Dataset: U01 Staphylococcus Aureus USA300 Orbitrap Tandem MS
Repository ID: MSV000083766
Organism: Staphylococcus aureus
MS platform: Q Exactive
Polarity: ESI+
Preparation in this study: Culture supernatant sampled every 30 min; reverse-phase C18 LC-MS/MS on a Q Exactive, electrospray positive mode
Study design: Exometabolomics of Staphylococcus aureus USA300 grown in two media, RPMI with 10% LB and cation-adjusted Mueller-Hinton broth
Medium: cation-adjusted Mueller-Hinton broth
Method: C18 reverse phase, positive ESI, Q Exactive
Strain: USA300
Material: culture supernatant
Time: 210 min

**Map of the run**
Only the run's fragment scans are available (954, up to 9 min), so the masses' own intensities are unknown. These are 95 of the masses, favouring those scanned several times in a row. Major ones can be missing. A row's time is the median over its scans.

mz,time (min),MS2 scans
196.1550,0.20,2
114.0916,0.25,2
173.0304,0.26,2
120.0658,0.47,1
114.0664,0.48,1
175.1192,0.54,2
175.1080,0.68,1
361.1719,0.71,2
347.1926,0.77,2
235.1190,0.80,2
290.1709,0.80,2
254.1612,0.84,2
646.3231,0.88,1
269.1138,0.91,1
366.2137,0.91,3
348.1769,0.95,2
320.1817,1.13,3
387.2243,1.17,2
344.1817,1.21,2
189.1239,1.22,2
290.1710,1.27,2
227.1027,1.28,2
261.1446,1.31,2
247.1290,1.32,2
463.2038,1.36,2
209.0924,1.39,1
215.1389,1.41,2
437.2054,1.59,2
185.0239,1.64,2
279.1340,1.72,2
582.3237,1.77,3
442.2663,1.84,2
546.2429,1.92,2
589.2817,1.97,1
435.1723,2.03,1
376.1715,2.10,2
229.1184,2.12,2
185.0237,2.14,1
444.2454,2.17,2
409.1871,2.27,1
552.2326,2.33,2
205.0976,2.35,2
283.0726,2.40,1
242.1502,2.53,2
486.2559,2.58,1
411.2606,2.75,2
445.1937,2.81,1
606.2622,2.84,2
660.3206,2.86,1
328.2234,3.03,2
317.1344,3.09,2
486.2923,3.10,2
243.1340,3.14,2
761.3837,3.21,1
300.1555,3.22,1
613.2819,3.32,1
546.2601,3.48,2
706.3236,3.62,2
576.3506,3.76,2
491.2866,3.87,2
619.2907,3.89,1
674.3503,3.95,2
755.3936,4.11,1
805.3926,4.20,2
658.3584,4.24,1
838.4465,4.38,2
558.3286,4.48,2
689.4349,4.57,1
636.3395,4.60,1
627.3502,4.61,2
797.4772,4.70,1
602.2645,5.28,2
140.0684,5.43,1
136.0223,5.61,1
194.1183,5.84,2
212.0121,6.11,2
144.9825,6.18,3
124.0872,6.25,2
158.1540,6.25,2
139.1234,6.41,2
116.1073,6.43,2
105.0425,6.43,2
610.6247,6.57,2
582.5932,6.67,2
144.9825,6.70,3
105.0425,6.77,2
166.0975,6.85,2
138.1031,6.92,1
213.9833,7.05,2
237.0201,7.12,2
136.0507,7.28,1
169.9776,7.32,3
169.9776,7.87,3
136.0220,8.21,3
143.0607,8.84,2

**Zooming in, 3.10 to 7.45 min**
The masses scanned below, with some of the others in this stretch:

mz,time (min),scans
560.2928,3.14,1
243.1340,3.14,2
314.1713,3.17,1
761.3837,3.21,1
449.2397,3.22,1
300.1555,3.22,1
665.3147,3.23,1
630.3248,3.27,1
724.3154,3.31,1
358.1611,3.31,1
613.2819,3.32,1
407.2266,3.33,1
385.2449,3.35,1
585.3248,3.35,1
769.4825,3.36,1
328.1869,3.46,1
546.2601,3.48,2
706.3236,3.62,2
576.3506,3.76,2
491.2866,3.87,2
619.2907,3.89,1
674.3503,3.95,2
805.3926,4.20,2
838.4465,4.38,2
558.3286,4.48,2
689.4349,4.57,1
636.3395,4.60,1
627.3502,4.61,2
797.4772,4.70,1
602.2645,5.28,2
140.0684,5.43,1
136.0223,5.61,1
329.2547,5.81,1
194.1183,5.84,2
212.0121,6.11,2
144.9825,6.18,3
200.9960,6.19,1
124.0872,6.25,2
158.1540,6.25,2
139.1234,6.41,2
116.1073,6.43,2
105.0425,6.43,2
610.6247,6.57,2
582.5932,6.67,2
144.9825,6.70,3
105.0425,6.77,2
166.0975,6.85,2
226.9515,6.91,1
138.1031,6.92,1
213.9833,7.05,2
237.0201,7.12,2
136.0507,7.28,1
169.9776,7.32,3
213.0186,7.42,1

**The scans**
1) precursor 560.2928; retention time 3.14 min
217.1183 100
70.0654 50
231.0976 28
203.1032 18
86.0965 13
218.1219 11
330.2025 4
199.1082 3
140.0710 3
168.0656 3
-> C24H42N5O10+; most likely C24H41N5O10 as [M+H]+. No structure assigned. (p = 0.98). Class: Polypeptides.
Peaks: 70.0654: C4H8N+; 86.0965: C5H12N+; 203.1032: C8H15N2O4+; 217.1183: C9H17N2O4+; 231.0976: C9H15N2O5+
Possible structures for C24H41N5O10 [M+H]+ (probability): CCC(C)C(NC(=O)C(CCC(=O)O)NC(=O)C(N)C(C)O)C(=O)N1CCCC1C(=O)NC(C(=O)O)C(C)O (in silico) 20%; none of these 80%

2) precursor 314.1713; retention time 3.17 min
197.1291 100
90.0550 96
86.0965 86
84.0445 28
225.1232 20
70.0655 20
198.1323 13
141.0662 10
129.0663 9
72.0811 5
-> Ion formula C14H24N3O5+; adduct and structure open. (p = 1.00).
Peaks: 70.0655: C4H8N+; 72.0811: C4H10N+; 84.0445: C4H6NO+; 86.0965: C5H12N+; 90.0550: C3H8NO2+; 129.0663: C5H9N2O2+; 141.0662: C6H9N2O2+; 197.1291: C10H17N2O2+; 225.1232: C11H17N2O3+ (loss of C3H7NO2)

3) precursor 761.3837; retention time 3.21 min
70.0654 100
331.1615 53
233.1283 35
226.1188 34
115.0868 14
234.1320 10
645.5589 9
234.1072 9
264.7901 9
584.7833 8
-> C35H53N8O11+; most likely C35H52N8O11 as [M+H]+. No structure assigned. (p = 0.95).
Peaks: 70.0654: C4H8N+; 115.0868: C5H11N2O+; 226.1188: C10H16N3O3+; 233.1283: C13H17N2O2+
Possible structures for C35H52N8O11 [M+H]+ (probability): CC(N)C(=O)NC(C(=O)N1CCCC1C(=O)NC(Cc1ccc(O)cc1)C(=O)N1CCCC1C(=O)NC(CCC(N)=O)C(=O)NC(CO)C(=O)O)C(C)C (in silico) 13%; none of these 87%

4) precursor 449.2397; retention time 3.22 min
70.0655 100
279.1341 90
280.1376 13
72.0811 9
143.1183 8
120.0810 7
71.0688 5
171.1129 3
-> C22H33N4O6+; most likely C22H32N4O6 as [M+H]+. No structure assigned. (p = 0.97).
Peaks: 70.0655: C4H8N+; 72.0811: C4H10N+; 120.0810: C8H10N+; 143.1183: C7H15N2O+; 279.1341: C14H19N2O4+
Possible structures for C22H32N4O6 [M+H]+ (probability): CCC(C)C(NC(=O)CN)C(=O)N1CCCC1C(=O)NC(Cc1ccc(O)cc1)C(=O)O (in silico) 9%; CC(C)CC(NC(=O)CN)C(=O)N1CCCC1C(=O)NC(Cc1ccc(O)cc1)C(=O)O (in silico) 3%; none of these 88%

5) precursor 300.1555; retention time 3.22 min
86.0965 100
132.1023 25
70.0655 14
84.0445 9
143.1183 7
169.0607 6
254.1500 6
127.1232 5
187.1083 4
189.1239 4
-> Ion formula probably C13H22N3O5+. (p = 0.75).
Peaks: 70.0655: C4H8N+; 84.0445: C4H6NO+; 86.0965: C5H12N+; 127.1232: C7H15N2+; 132.1023: C6H14NO2+; 143.1183: C7H15N2O+; 169.0607: C7H9N2O3+; 187.1083: C8H15N2O3+; 189.1239: C8H17N2O3+; 254.1500: C12H20N3O3+ (loss of CH2O2)

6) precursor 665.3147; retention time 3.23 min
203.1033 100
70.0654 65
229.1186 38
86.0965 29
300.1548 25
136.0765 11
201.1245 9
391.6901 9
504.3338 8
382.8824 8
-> C30H45N6O11+; most likely C30H44N6O11 as [M+H]+. No structure assigned. (p = 0.96). Class: Polypeptides.
Peaks: 70.0654: C4H8N+; 86.0965: C5H12N+; 136.0765: C8H10NO+; 201.1245: C9H17N2O3+; 203.1033: C8H15N2O4+; 229.1186: C10H17N2O4+
Possible structures for C30H44N6O11 [M+H]+ (probability): CC(C)CC(N)C(=O)NC(CC(=O)O)C(=O)NC(C)C(=O)NC(Cc1ccc(O)cc1)C(=O)N1CCCC1C(=O)NC(CO)C(=O)O (in silico) 14%; none of these 86%

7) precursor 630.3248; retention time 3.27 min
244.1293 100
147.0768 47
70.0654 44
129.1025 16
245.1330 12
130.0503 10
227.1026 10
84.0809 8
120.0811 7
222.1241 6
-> C30H44N7O8+; most likely C30H43N7O8 as [M+H]+. No structure assigned. (p = 0.99). Class: Polypeptides.
Peaks: 70.0654: C4H8N+; 84.0809: C5H10N+; 120.0811: C8H10N+; 129.1025: C6H13N2O+; 130.0503: C5H8NO3+; 147.0768: C5H11N2O3+; 222.1241: C11H16N3O2+; 227.1026: C10H15N2O4+; 244.1293: C10H18N3O4+
Possible structures for C30H43N7O8 [M+H]+ (probability): NCCCCC(NC(=O)C1CCC(=O)N1)C(=O)NC(Cc1ccccc1)C(=O)N1CCCC1C(=O)NC(CCC(N)=O)C(=O)O (in silico) 23%; none of these 77%

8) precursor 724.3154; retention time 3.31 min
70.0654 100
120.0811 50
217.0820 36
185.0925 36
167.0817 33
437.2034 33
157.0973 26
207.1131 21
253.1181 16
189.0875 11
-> C31H46N7O13+; most likely C31H45N7O13 as [M+H]+. No structure assigned. (p = 0.93). Class: Polypeptides.
Peaks: 70.0654: C4H8N+; 120.0811: C8H10N+; 157.0973: C7H13N2O2+; 167.0817: C8H11N2O2+; 185.0925: C8H13N2O3+; 189.0875: C7H13N2O4+; 207.1131: C11H15N2O2+; 217.0820: C8H13N2O5+; 253.1181: C12H17N2O4+
Possible structures for C31H45N7O13 [M+H]+ (probability): CC(NC(=O)C(CC(=O)O)NC(=O)C(N)C(C)O)C(=O)N1CCCC1C(=O)NC(CO)C(=O)NC(Cc1ccccc1)C(=O)NC(CO)C(=O)O (in silico) 20%; none of these 80%

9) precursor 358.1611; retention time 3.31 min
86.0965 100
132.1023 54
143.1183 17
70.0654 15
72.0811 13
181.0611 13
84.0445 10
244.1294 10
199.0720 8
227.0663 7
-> C15H24N3O7+; most likely C15H23N3O7 as [M+H]+. No structure assigned. (p = 0.91).
Peaks: 70.0654: C4H8N+; 72.0811: C4H10N+; 84.0445: C4H6NO+; 86.0965: C5H12N+; 132.1023: C6H14NO2+; 143.1183: C7H15N2O+; 181.0611: C8H9N2O3+; 199.0720: C8H11N2O4+; 227.0663: C9H11N2O5+; 244.1294: C10H18N3O4+
Possible structures for C15H23N3O7 [M+H]+ (probability): CCC(C)C(NC(=O)C(CC(=O)O)NC(=O)C1CCC(=O)N1)C(=O)O (in silico) 14%; none of these 86%

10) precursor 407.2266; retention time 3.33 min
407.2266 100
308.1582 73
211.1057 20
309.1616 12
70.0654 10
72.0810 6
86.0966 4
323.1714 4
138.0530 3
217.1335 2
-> C18H32N4NaO5+; most likely C18H32N4O5 as [M+Na]+. No structure assigned. (p = 0.96). Class: Polypeptides.
Peaks: 70.0654: C4H8N+; 72.0810: C4H10N+; 86.0966: C5H12N+; 138.0530: C5H9NNaO2+; 211.1057: C8H16N2NaO3+; 308.1582: C13H23N3NaO4+ (loss of C5H9NO); 323.1714: C15H23N4O4+; 407.2266: C18H32N4NaO5+ precursor
Possible structures for C18H32N4O5 [M+Na]+ (probability): CCC(C)C(N)C(=O)NCC(=O)N1CCCC1C(=O)NC(C(=O)O)C(C)C (in silico) 12%; CC(C)CC(N)C(=O)NCC(=O)N1CCCC1C(=O)NC(C(=O)O)C(C)C (in silico) 12%; none of these 76%

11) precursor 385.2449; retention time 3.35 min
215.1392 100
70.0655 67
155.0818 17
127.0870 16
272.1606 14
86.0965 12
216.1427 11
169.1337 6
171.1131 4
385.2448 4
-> Elutes with scan 10, and together they fit one molecule, C18H32N4O5, as [M+Na]+ there and [M+H]+ here. That would make the ion C18H33N4O5+.
Peaks: 70.0655: C4H8N+; 86.0965: C5H12N+; 127.0870: C6H11N2O+; 155.0818: C7H11N2O2+; 169.1337: C9H17N2O+; 215.1392: C10H19N2O3+; 272.1606: C12H22N3O4+; 385.2448: C18H33N4O5+ precursor
Possible structures for C18H32N4O5 [M+H]+ (probability): CC(C)CC(N)C(=O)NCC(=O)N1CCCC1C(=O)NC(C(=O)O)C(C)C (in silico) 11%; CCC(C)C(N)C(=O)NCC(=O)N1CCCC1C(=O)NC(C(=O)O)C(C)C (in silico) 9%; none of these 80%

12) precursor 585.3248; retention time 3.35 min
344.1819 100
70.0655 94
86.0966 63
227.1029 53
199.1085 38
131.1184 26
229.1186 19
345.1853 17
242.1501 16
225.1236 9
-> C26H45N6O9+; most likely C26H44N6O9 as [M+H]+. No structure assigned. (p = 0.97). Class: Carboxylic acids and derivatives.
Peaks: 70.0655: C4H8N+; 86.0966: C5H12N+; 131.1184: C6H15N2O+; 199.1085: C9H15N2O3+; 225.1236: C11H17N2O3+; 227.1029: C10H15N2O4+; 229.1186: C10H17N2O4+; 242.1501: C11H20N3O3+; 344.1819: C15H26N3O6+
Possible structures for C26H44N6O9 [M+H]+ (probability): CC(C)CC(N)C(=O)NC(CCC(N)=O)C(=O)N1CCCC1C(=O)NC(CCC(=O)O)C(=O)NC(C(=O)O)C(C)C (in silico) 10%; none of these 90%

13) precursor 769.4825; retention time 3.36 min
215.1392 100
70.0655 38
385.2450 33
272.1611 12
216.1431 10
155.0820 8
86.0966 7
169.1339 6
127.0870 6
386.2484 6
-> Elutes with scan 10, and together they fit one molecule, C18H32N4O5, as [M+Na]+ there and [2M+H]+ here. So this ion is probably C36H65N8O10+.
Peaks: 70.0655: C4H8N+; 86.0966: C5H12N+; 127.0870: C6H11N2O+; 155.0820: C7H11N2O2+; 169.1339: C9H17N2O+; 215.1392: C10H19N2O3+
Possible structures for C18H32N4O5 [2M+H]+ (probability): CC(C)CC(N)C(=O)NCC(=O)N1CCCC1C(=O)NC(C(=O)O)C(C)C (in silico) 11%; CCC(C)C(N)C(=O)NCC(=O)N1CCCC1C(=O)NC(C(=O)O)C(C)C (in silico) 9%; none of these 80%

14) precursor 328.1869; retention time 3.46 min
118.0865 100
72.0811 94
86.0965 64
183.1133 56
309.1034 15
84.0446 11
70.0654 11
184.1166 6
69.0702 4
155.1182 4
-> C15H26N3O5+; most likely C15H25N3O5 as [M+H]+. No structure assigned. (p = 0.89).
Peaks: 69.0702: C5H9+; 70.0654: C4H8N+; 72.0811: C4H10N+; 84.0446: C4H6NO+; 86.0965: C5H12N+; 118.0865: C5H12NO2+; 183.1133: C9H15N2O2+
Possible structures (probability): CC(C)C(NC(=O)C(NC(=O)C1CCC(=O)N1)C(C)C)C(=O)O as [M+H]+ (in silico) 19%; Glu-Val-Val, CC(C)C(NC(=O)C(NC(=O)C(N)CCC(=O)O)C(C)C)C(=O)O as [M+H-H2O]+ 11%; none of these 70%

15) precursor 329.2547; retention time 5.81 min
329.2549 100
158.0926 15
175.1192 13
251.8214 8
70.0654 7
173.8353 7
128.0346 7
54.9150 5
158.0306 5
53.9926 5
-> C16H33N4O3+; most likely C16H32N4O3 as [M+H]+. No structure assigned. (p = 0.78). Class: Carboxylic acids and derivatives. This scan alone may not settle the call.
Peaks: 70.0654: C4H8N+; 128.0346: C5H6NO3+; 158.0926: C6H12N3O2+; 175.1192: C6H15N4O2+; 329.2549: C16H33N4O3+ precursor

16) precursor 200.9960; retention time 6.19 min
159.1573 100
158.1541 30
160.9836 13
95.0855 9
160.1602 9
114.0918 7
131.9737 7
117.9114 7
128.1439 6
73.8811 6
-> No confident match or formula.

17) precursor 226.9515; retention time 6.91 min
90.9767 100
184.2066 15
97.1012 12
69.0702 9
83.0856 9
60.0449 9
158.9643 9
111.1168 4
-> Likely salt cluster ion. (p = 0.95)

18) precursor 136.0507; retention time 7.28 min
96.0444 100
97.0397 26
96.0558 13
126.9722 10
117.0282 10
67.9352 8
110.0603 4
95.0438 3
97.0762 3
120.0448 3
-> Candidate ion formulas, none certain: C6H6N3O+ 0.50. Under C6H6N3O+: assigned ions: 97.0397 C4H5N2O+, 96.0444 C5H6NO+.

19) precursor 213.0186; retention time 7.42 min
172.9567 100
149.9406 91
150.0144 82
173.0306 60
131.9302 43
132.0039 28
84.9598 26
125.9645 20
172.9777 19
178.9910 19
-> Likely inorganic or metal-containing ion. This scan alone may not settle the call. (p = 0.78)

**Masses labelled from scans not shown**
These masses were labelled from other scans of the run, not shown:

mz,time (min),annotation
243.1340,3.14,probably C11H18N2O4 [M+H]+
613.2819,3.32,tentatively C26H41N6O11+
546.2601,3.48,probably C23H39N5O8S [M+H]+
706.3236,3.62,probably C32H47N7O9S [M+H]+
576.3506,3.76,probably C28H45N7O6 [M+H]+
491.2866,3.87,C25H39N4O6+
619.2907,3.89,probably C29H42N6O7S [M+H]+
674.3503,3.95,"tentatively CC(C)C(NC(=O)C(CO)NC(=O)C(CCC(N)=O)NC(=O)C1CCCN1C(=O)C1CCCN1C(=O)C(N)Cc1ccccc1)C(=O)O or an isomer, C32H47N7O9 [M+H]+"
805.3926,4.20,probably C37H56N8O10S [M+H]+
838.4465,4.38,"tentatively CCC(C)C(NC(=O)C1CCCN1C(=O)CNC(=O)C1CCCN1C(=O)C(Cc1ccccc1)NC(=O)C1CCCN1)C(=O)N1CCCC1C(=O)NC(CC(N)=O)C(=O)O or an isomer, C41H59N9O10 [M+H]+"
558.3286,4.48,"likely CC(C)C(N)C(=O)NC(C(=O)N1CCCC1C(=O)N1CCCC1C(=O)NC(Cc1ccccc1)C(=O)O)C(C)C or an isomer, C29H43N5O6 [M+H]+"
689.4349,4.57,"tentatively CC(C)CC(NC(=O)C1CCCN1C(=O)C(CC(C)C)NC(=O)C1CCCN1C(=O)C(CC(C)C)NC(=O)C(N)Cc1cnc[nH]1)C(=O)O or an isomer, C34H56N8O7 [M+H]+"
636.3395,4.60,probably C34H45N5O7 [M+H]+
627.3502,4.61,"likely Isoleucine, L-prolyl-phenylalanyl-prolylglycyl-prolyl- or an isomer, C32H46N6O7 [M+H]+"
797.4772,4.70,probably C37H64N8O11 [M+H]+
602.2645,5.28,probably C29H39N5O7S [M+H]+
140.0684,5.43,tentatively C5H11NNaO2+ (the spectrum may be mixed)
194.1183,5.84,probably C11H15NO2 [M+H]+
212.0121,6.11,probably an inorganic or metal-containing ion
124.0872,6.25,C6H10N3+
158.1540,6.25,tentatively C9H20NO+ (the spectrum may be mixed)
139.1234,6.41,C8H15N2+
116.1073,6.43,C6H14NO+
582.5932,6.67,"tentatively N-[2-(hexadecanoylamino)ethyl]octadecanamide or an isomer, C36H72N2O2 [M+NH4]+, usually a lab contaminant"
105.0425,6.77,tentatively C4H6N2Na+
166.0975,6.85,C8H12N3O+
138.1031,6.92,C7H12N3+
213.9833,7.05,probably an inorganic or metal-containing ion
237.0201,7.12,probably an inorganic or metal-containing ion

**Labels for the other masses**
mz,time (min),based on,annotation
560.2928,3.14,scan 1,probably C24H41N5O10 [M+H]+
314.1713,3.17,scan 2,C14H24N3O5+
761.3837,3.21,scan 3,probably C35H52N8O11 [M+H]+
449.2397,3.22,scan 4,probably C22H32N4O6 [M+H]+
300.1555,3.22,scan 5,tentatively C13H22N3O5+
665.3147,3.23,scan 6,probably C30H44N6O11 [M+H]+
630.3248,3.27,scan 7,probably C30H43N7O8 [M+H]+
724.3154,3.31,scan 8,probably C31H45N7O13 [M+H]+
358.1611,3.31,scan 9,probably C15H23N3O7 [M+H]+
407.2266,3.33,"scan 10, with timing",probably [M+Na]+ of the molecule that gives 385.2449 (C18H32N4O5)
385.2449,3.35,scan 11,probably C18H32N4O5 [M+H]+
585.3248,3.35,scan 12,probably C26H44N6O9 [M+H]+
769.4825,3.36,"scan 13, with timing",probably [2M+H]+ of the molecule that gives 385.2449 (C18H32N4O5)
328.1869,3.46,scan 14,probably C15H25N3O5 [M+H]+
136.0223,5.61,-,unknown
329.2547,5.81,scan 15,probably C16H32N4O3 [M+H]+
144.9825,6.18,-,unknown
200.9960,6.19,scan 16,unknown
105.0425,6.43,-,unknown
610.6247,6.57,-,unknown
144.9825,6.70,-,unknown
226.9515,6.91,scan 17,probably a salt cluster ion
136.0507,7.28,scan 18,unknown
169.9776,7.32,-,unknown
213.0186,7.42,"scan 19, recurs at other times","probably an inorganic or metal-containing ion (perhaps background, or a peak's tail)"

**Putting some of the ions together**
- At 3.35 min, 3 masses probably come from one molecule, C18H32N4O5: 385.2449 [M+H]+, 407.2266 [M+Na]+ and 769.4825 [2M+H]+.